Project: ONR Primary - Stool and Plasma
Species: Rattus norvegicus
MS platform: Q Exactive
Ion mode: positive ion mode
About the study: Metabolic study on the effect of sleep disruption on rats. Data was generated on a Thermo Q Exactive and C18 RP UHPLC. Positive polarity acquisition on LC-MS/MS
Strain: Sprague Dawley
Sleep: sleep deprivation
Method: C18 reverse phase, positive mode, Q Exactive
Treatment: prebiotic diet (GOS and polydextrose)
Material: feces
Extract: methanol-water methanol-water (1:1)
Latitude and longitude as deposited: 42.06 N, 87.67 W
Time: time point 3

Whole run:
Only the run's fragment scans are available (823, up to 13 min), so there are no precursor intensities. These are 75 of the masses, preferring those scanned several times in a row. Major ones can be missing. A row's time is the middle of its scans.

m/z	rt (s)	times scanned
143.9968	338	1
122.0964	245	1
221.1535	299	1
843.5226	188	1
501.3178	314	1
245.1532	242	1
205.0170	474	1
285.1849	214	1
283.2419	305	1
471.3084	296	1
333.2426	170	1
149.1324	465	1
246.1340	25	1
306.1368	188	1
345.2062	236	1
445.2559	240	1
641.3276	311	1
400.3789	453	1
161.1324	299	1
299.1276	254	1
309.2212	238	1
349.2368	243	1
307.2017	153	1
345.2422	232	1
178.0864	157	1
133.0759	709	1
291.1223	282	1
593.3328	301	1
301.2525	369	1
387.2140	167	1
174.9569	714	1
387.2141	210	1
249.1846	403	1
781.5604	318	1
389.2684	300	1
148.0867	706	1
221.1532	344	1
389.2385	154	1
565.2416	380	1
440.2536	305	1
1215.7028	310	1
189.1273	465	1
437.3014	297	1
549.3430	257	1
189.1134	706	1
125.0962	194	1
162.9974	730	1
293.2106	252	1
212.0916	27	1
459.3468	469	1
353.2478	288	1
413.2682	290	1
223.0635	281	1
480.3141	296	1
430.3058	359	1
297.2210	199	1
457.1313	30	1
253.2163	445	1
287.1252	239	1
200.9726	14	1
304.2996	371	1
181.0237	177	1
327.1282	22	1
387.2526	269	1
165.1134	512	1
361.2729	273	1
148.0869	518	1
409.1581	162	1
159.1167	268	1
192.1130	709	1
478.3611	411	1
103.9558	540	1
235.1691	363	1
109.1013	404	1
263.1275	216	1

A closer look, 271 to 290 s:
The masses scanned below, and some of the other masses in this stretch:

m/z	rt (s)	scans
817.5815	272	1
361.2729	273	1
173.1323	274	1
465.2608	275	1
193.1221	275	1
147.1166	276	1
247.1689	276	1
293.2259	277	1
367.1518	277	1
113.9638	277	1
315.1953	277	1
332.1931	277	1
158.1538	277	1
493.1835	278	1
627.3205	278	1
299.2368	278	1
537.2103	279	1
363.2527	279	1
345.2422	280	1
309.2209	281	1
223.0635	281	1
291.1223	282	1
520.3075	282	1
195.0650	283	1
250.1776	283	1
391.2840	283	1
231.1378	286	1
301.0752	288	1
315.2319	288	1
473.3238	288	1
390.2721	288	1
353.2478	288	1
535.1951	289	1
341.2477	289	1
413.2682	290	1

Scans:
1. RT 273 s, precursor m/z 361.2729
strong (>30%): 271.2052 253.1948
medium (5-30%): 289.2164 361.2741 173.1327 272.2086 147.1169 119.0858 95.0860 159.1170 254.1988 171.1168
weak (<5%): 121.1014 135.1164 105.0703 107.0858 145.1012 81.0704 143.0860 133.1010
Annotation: The ion is C23H37O3+. Confidence 0.99.
Fragment ions: 95.0860 C7H11+; 105.0703 C8H9+; 119.0858 C9H11+; 121.1014 C9H13+; 135.1164 C10H15+; 147.1169 C11H15+; 159.1170 C12H15+; 171.1168 C13H15+; 173.1327 C13H17+; 271.2052 C19H27O+ loss of C4H10O2; 289.2164 C19H29O2+ loss of C4H8O; 361.2741 C23H37O3+ (precursor)

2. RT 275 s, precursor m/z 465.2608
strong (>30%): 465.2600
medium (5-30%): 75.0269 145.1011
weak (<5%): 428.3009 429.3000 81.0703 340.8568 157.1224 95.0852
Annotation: Ion formula probably C27H38NaO5+. This ion alone may not settle the call.

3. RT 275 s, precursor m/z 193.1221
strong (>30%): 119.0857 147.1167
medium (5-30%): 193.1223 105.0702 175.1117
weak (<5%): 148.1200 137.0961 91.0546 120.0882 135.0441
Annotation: C12H17O2+; most likely C12H16O2 as [M+H]+. No structure assigned. Confidence 0.90.
Fragment ions: 105.0702 C8H9+ loss of C4H8O2; 119.0857 C9H11+ loss of C3H6O2; 137.0961 C9H13O+ loss of C3H4O; 147.1167 C11H15+ loss of CH2O2; 175.1117 C12H15O+ loss of H2O; 193.1223 C12H17O2+ (precursor)

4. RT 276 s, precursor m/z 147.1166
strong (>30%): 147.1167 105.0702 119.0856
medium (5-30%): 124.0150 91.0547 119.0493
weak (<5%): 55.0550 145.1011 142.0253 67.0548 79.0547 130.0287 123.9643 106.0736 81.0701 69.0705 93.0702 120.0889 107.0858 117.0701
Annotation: The ion is C11H15+. Confidence 1.00.
Fragment ions: 55.0550 C4H7+ loss of C7H8; 67.0548 C5H7+ loss of C6H8; 69.0705 C5H9+ loss of C6H6; 79.0547 C6H7+ loss of C5H8; 81.0701 C6H9+ loss of C5H6; 91.0547 C7H7+ loss of C4H8; 93.0702 C7H9+ loss of C4H6; 105.0702 C8H9+ loss of C3H6; 119.0856 C9H11+ loss of C2H4; 147.1167 C11H15+ (precursor)

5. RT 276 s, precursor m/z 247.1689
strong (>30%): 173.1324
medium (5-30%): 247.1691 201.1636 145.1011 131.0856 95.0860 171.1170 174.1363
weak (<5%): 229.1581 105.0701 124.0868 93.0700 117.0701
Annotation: The ion is C16H23O2+. Confidence 1.00.
Fragment ions: 95.0860 C7H11+; 105.0701 C8H9+; 131.0856 C10H11+; 145.1011 C11H13+; 171.1170 C13H15+ loss of C3H8O2; 173.1324 C13H17+ loss of C3H6O2; 201.1636 C15H21+ loss of CH2O2; 229.1581 C16H21O+ loss of H2O; 247.1691 C16H23O2+ (precursor)

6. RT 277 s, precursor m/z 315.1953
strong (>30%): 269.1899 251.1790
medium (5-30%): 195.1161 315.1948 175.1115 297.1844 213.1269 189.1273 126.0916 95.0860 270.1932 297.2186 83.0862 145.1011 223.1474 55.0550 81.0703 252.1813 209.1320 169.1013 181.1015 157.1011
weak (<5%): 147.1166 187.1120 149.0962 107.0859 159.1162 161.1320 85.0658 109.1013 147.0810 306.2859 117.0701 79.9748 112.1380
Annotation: C20H27O3+; most likely C20H26O3 as [M+H]+. No structure assigned. Confidence 0.83. Class: Prenol lipids.
Fragment ions: 55.0550 C4H7+; 81.0703 C6H9+; 83.0862 C6H11+; 95.0860 C7H11+; 107.0859 C8H11+; 145.1011 C11H13+; 147.1166 C11H15+; 149.0962 C10H13O+; 157.1011 C12H13+; 169.1013 C13H13+; 175.1115 C12H15O+; 181.1015 C14H13+; 187.1120 C13H15O+; 189.1273 C13H17O+; 195.1161 C15H15+; 209.1320 C16H17+; 213.1269 C15H17O+; 223.1474 C17H19+ loss of C3H8O3; 251.1790 C19H23+ loss of CH2O2 + H2O; 269.1899 C19H25O+ loss of CH2O2; 297.1844 C20H25O2+ loss of H2O; 315.1948 C20H27O3+ (precursor)

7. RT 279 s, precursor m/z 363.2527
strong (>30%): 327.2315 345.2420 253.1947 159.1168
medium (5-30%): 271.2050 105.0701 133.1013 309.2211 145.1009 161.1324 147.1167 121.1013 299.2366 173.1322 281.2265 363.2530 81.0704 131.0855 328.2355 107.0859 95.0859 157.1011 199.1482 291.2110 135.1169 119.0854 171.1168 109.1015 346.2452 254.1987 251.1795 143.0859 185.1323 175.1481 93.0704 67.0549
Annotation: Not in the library, but it fragments like Digitoxigenin (CC12CCC(O)CC1CCC1C2CCC2(C)C(C3=CC(=O)OC3)CCC12O) offset by -12.0000 = -C. 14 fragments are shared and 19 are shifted. Likely C22H34O4, observed as [M+H]+. The link is tentative.
Fragment ions: 67.0549 C5H7+; 81.0704 C6H9+; 93.0704 C7H9+; 95.0859 C7H11+; 105.0701 C8H9+; 107.0859 C8H11+; 109.1015 C8H13+; 119.0854 C9H11+; 121.1013 C9H13+; 131.0855 C10H11+; 133.1013 C10H13+; 135.1169 C10H15+; 143.0859 C11H11+; 145.1009 C11H13+; 147.1167 C11H15+; 157.1011 C12H13+; 159.1168 C12H15+; 161.1324 C12H17+; 171.1168 C13H15+; 173.1322 C13H17+; 175.1481 C13H19+; 185.1323 C14H17+; 199.1482 C15H19+; 281.2265 C21H29+; 309.2211 C22H29O+ loss of 3 H2O; 327.2315 C22H31O2+ loss of 2 H2O; 345.2420 C22H33O3+ loss of H2O; 363.2530 C22H35O4+ (precursor)

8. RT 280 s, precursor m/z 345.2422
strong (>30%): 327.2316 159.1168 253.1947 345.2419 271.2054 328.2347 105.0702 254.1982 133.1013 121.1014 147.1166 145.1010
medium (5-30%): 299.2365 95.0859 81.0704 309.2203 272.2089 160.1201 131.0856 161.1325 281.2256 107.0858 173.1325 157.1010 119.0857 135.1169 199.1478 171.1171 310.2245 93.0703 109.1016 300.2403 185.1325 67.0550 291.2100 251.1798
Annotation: Appears at about the same time as scan 7, and the two masses fit one molecule, C22H34O4, as [M+H]+ there and [M+H-H2O]+ here. So this ion is probably C22H33O3+.
Fragment ions: 67.0550 C5H7+; 81.0704 C6H9+; 93.0703 C7H9+; 95.0859 C7H11+; 105.0702 C8H9+; 107.0858 C8H11+; 109.1016 C8H13+; 119.0857 C9H11+; 121.1014 C9H13+; 131.0856 C10H11+; 133.1013 C10H13+; 135.1169 C10H15+; 145.1010 C11H13+; 147.1166 C11H15+; 157.1010 C12H13+; 159.1168 C12H15+; 161.1325 C12H17+; 171.1171 C13H15+; 173.1325 C13H17+; 185.1325 C14H17+; 199.1478 C15H19+; 251.1798 C19H23+; 253.1947 C19H25+ loss of C3H8O3; 271.2054 C19H27O+ loss of C3H6O2; 299.2365 C21H31O+ loss of CH2O2; 327.2316 C22H31O2+ loss of H2O; 345.2419 C22H33O3+ (precursor)

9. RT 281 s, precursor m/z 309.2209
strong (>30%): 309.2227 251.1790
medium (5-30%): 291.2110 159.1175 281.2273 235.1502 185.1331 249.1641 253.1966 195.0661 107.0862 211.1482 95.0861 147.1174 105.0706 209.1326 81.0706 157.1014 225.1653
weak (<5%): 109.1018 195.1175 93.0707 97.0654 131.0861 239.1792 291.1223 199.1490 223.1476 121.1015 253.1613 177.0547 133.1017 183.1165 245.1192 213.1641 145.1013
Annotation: The ion is C22H29O+. Confidence 0.97.
Fragment ions: 81.0706 C6H9+; 93.0707 C7H9+; 95.0861 C7H11+; 97.0654 C6H9O+; 105.0706 C8H9+; 107.0862 C8H11+; 109.1018 C8H13+; 121.1015 C9H13+; 131.0861 C10H11+; 133.1017 C10H13+; 145.1013 C11H13+; 147.1174 C11H15+; 157.1014 C12H13+; 159.1175 C12H15+; 183.1165 C14H15+; 185.1331 C14H17+; 195.1175 C15H15+; 199.1490 C15H19+; 209.1326 C16H17+; 211.1482 C16H19+ loss of C6H10O; 213.1641 C16H21+ loss of C6H8O; 223.1476 C17H19+ loss of C5H10O; 239.1792 C18H23+ loss of C4H6O; 249.1641 C19H21+ loss of C3H8O; 251.1790 C19H23+ loss of C3H6O; 281.2273 C21H29+ loss of CO; 291.2110 C22H27+ loss of H2O; 309.2227 C22H29O+ (precursor)

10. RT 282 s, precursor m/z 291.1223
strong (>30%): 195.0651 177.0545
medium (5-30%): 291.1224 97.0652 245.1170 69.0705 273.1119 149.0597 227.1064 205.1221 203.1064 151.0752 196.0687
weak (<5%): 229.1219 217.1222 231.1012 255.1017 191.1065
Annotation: C16H19O5+; most likely C16H18O5 as [M+H]+. No structure assigned. Confidence 0.81.
Fragment ions: 69.0705 C5H9+; 97.0652 C6H9O+; 149.0597 C9H9O2+; 151.0752 C9H11O2+; 177.0545 C10H9O3+; 195.0651 C10H11O4+ loss of C6H8O; 203.1064 C13H15O2+ loss of C3H4O3; 205.1221 C13H17O2+ loss of C3H2O3; 217.1222 C14H17O2+ loss of C2H2O3; 227.1064 C15H15O2+ loss of CH2O2 + H2O; 229.1219 C15H17O2+ loss of CH2O3; 245.1170 C15H17O3+ loss of CH2O2; 273.1119 C16H17O4+ loss of H2O; 291.1224 C16H19O5+ (precursor)

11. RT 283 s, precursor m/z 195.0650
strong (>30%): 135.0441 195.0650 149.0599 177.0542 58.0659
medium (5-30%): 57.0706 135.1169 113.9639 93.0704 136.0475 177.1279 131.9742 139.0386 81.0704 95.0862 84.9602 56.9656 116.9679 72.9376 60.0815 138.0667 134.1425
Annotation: The ion is C10H11O4+. Confidence 0.98.
Fragment ions: 81.0704 C6H9+; 93.0704 C7H9+; 95.0862 C7H11+ loss of C3O4; 135.0441 C8H7O2+ loss of C2H4O2; 139.0386 C7H7O3+ loss of C3H4O; 149.0599 C9H9O2+ loss of CH2O2; 177.0542 C10H9O3+ loss of H2O; 195.0650 C10H11O4+ (precursor)
Structure candidates for C10H10O4 [M+H]+, most likely first: 2-(4-hydroxy-2,3-dihydro-1-benzofuran-2-yl)acetic acid, O=C(O)CC1Cc2c(O)cccc2O1, p=0.10; none of these, p=0.90

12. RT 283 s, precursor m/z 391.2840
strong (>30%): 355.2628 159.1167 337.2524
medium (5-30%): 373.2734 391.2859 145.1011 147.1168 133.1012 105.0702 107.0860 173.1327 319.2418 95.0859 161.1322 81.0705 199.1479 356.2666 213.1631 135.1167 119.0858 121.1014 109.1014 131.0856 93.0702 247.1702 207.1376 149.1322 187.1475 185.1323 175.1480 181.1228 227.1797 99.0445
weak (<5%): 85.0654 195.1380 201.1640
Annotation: C24H39O4+; most likely C24H38O4 as [M+H]+. No structure assigned. Confidence 0.81.
Fragment ions: 81.0705 C6H9+; 85.0654 C5H9O+; 93.0702 C7H9+; 95.0859 C7H11+; 99.0445 C5H7O2+; 105.0702 C8H9+; 107.0860 C8H11+; 109.1014 C8H13+; 119.0858 C9H11+; 121.1014 C9H13+; 131.0856 C10H11+; 133.1012 C10H13+; 135.1167 C10H15+; 145.1011 C11H13+; 147.1168 C11H15+; 149.1322 C11H17+; 159.1167 C12H15+; 161.1322 C12H17+; 173.1327 C13H17+; 175.1480 C13H19+; 181.1228 C11H17O2+; 185.1323 C14H17+; 187.1475 C14H19+; 195.1380 C12H19O2+; 199.1479 C15H19+; 201.1640 C15H21+; 207.1376 C13H19O2+; 213.1631 C16H21+; 227.1797 C17H23+; 247.1702 C16H23O2+; 319.2418 C24H31+; 337.2524 C24H33O+ loss of 3 H2O; 355.2628 C24H35O2+ loss of 2 H2O; 373.2734 C24H37O3+ loss of H2O; 391.2859 C24H39O4+ (precursor)
Structure candidates for C24H38O4 [M+H]+, most likely first: CC(CCC(=O)O)C1CCC2C3CC(=O)C4CC(O)CCC4(C)C3CCC12C, p=0.09; 3beta,7beta-Dihydroxychol-5-en-24-oic Acid, CC(CCC(=O)O)C1CCC2C3C(O)C=C4CC(O)CCC4(C)C3CCC12C, p=0.05; none of these, p=0.86

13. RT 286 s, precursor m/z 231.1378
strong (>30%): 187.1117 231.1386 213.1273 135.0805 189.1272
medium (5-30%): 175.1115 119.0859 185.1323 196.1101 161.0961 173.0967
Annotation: The ion is C15H19O2+. Confidence 1.00.
Fragment ions: 119.0859 C9H11+; 135.0805 C9H11O+ loss of C6H8O; 161.0961 C11H13O+ loss of C4H6O; 173.0967 C12H13O+ loss of C3H6O; 175.1115 C12H15O+ loss of C3H4O; 185.1323 C14H17+ loss of CH2O2; 187.1117 C13H15O+ loss of C2H4O; 189.1272 C13H17O+ loss of C2H2O; 213.1273 C15H17O+ loss of H2O; 231.1386 C15H19O2+ (precursor)

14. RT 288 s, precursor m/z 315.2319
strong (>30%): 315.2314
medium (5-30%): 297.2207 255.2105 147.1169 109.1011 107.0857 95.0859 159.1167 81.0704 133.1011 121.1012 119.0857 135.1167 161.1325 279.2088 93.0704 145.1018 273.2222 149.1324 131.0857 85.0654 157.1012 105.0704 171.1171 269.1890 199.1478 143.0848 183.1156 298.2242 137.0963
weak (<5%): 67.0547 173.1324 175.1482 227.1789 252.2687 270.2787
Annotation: The ion is C21H31O2+. Confidence 0.99.
Fragment ions: 67.0547 C5H7+; 81.0704 C6H9+; 85.0654 C5H9O+; 93.0704 C7H9+; 95.0859 C7H11+; 105.0704 C8H9+; 107.0857 C8H11+; 109.1011 C8H13+; 119.0857 C9H11+; 121.1012 C9H13+; 131.0857 C10H11+; 133.1011 C10H13+; 135.1167 C10H15+; 137.0963 C9H13O+; 143.0848 C11H11+; 145.1018 C11H13+; 147.1169 C11H15+; 149.1324 C11H17+; 157.1012 C12H13+; 159.1167 C12H15+; 161.1325 C12H17+; 171.1171 C13H15+; 173.1324 C13H17+; 175.1482 C13H19+; 199.1478 C15H19+; 227.1789 C17H23+ loss of C4H8O2; 255.2105 C19H27+ loss of C2H4O2; 273.2222 C19H29O+ loss of C2H2O; 297.2207 C21H29O+ loss of H2O; 315.2314 C21H31O2+ (precursor)

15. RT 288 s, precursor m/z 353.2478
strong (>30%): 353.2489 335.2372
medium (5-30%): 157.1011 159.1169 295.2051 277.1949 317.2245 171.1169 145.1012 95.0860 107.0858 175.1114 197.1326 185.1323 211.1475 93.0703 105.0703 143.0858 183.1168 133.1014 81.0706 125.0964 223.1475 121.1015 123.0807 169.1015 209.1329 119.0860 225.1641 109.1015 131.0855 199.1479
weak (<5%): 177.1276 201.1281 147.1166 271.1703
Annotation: The ion is C24H33O2+. Confidence 0.99.
Fragment ions: 81.0706 C6H9+; 93.0703 C7H9+; 95.0860 C7H11+; 105.0703 C8H9+; 107.0858 C8H11+; 109.1015 C8H13+; 119.0860 C9H11+; 121.1015 C9H13+; 123.0807 C8H11O+; 125.0964 C8H13O+; 131.0855 C10H11+; 133.1014 C10H13+; 143.0858 C11H11+; 145.1012 C11H13+; 147.1166 C11H15+; 157.1011 C12H13+; 159.1169 C12H15+; 169.1015 C13H13+; 171.1169 C13H15+; 175.1114 C12H15O+; 177.1276 C12H17O+; 183.1168 C14H15+; 185.1323 C14H17+; 197.1326 C15H17+; 199.1479 C15H19+; 201.1281 C14H17O+; 209.1329 C16H17+; 211.1475 C16H19+; 223.1475 C17H19+; 225.1641 C17H21+; 271.1703 C18H23O2+ loss of C6H10; 277.1949 C21H25+ loss of C3H8O2; 295.2051 C21H27O+ loss of C3H6O; 335.2372 C24H31O+ loss of H2O; 353.2489 C24H33O2+ (precursor)

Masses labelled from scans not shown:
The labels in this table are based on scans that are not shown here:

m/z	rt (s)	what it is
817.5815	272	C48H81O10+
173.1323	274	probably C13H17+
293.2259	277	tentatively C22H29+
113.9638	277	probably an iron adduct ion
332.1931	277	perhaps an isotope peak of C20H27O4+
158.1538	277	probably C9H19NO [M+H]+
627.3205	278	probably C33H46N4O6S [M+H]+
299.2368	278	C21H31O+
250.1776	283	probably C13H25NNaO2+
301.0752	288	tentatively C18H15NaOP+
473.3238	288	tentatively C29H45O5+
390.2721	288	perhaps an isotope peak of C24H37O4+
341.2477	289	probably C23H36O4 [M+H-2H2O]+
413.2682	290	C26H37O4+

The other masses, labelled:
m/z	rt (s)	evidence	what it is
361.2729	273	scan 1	C23H37O3+
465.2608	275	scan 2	tentatively C27H38NaO5+
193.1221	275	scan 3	probably C12H16O2 [M+H]+
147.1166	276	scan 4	C11H15+
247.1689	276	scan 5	C16H23O2+
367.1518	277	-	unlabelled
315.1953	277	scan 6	probably C20H26O3 [M+H]+
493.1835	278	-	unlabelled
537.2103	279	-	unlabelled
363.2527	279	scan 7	probably C22H34O4 [M+H]+
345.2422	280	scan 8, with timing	probably [M+H-H2O]+ of the molecule that gives 363.2527 (C22H34O4)
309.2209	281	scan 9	C22H29O+
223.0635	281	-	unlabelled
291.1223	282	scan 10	probably C16H18O5 [M+H]+
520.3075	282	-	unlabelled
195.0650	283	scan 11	C10H11O4+
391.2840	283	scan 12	probably C24H38O4 [M+H]+
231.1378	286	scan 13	C15H19O2+
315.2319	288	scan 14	C21H31O2+
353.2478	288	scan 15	C24H33O2+
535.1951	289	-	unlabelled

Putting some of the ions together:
- At 279 s, 2 masses probably come from one molecule, C22H34O4: 363.2527 [M+H]+ and 345.2422 [M+H-H2O]+.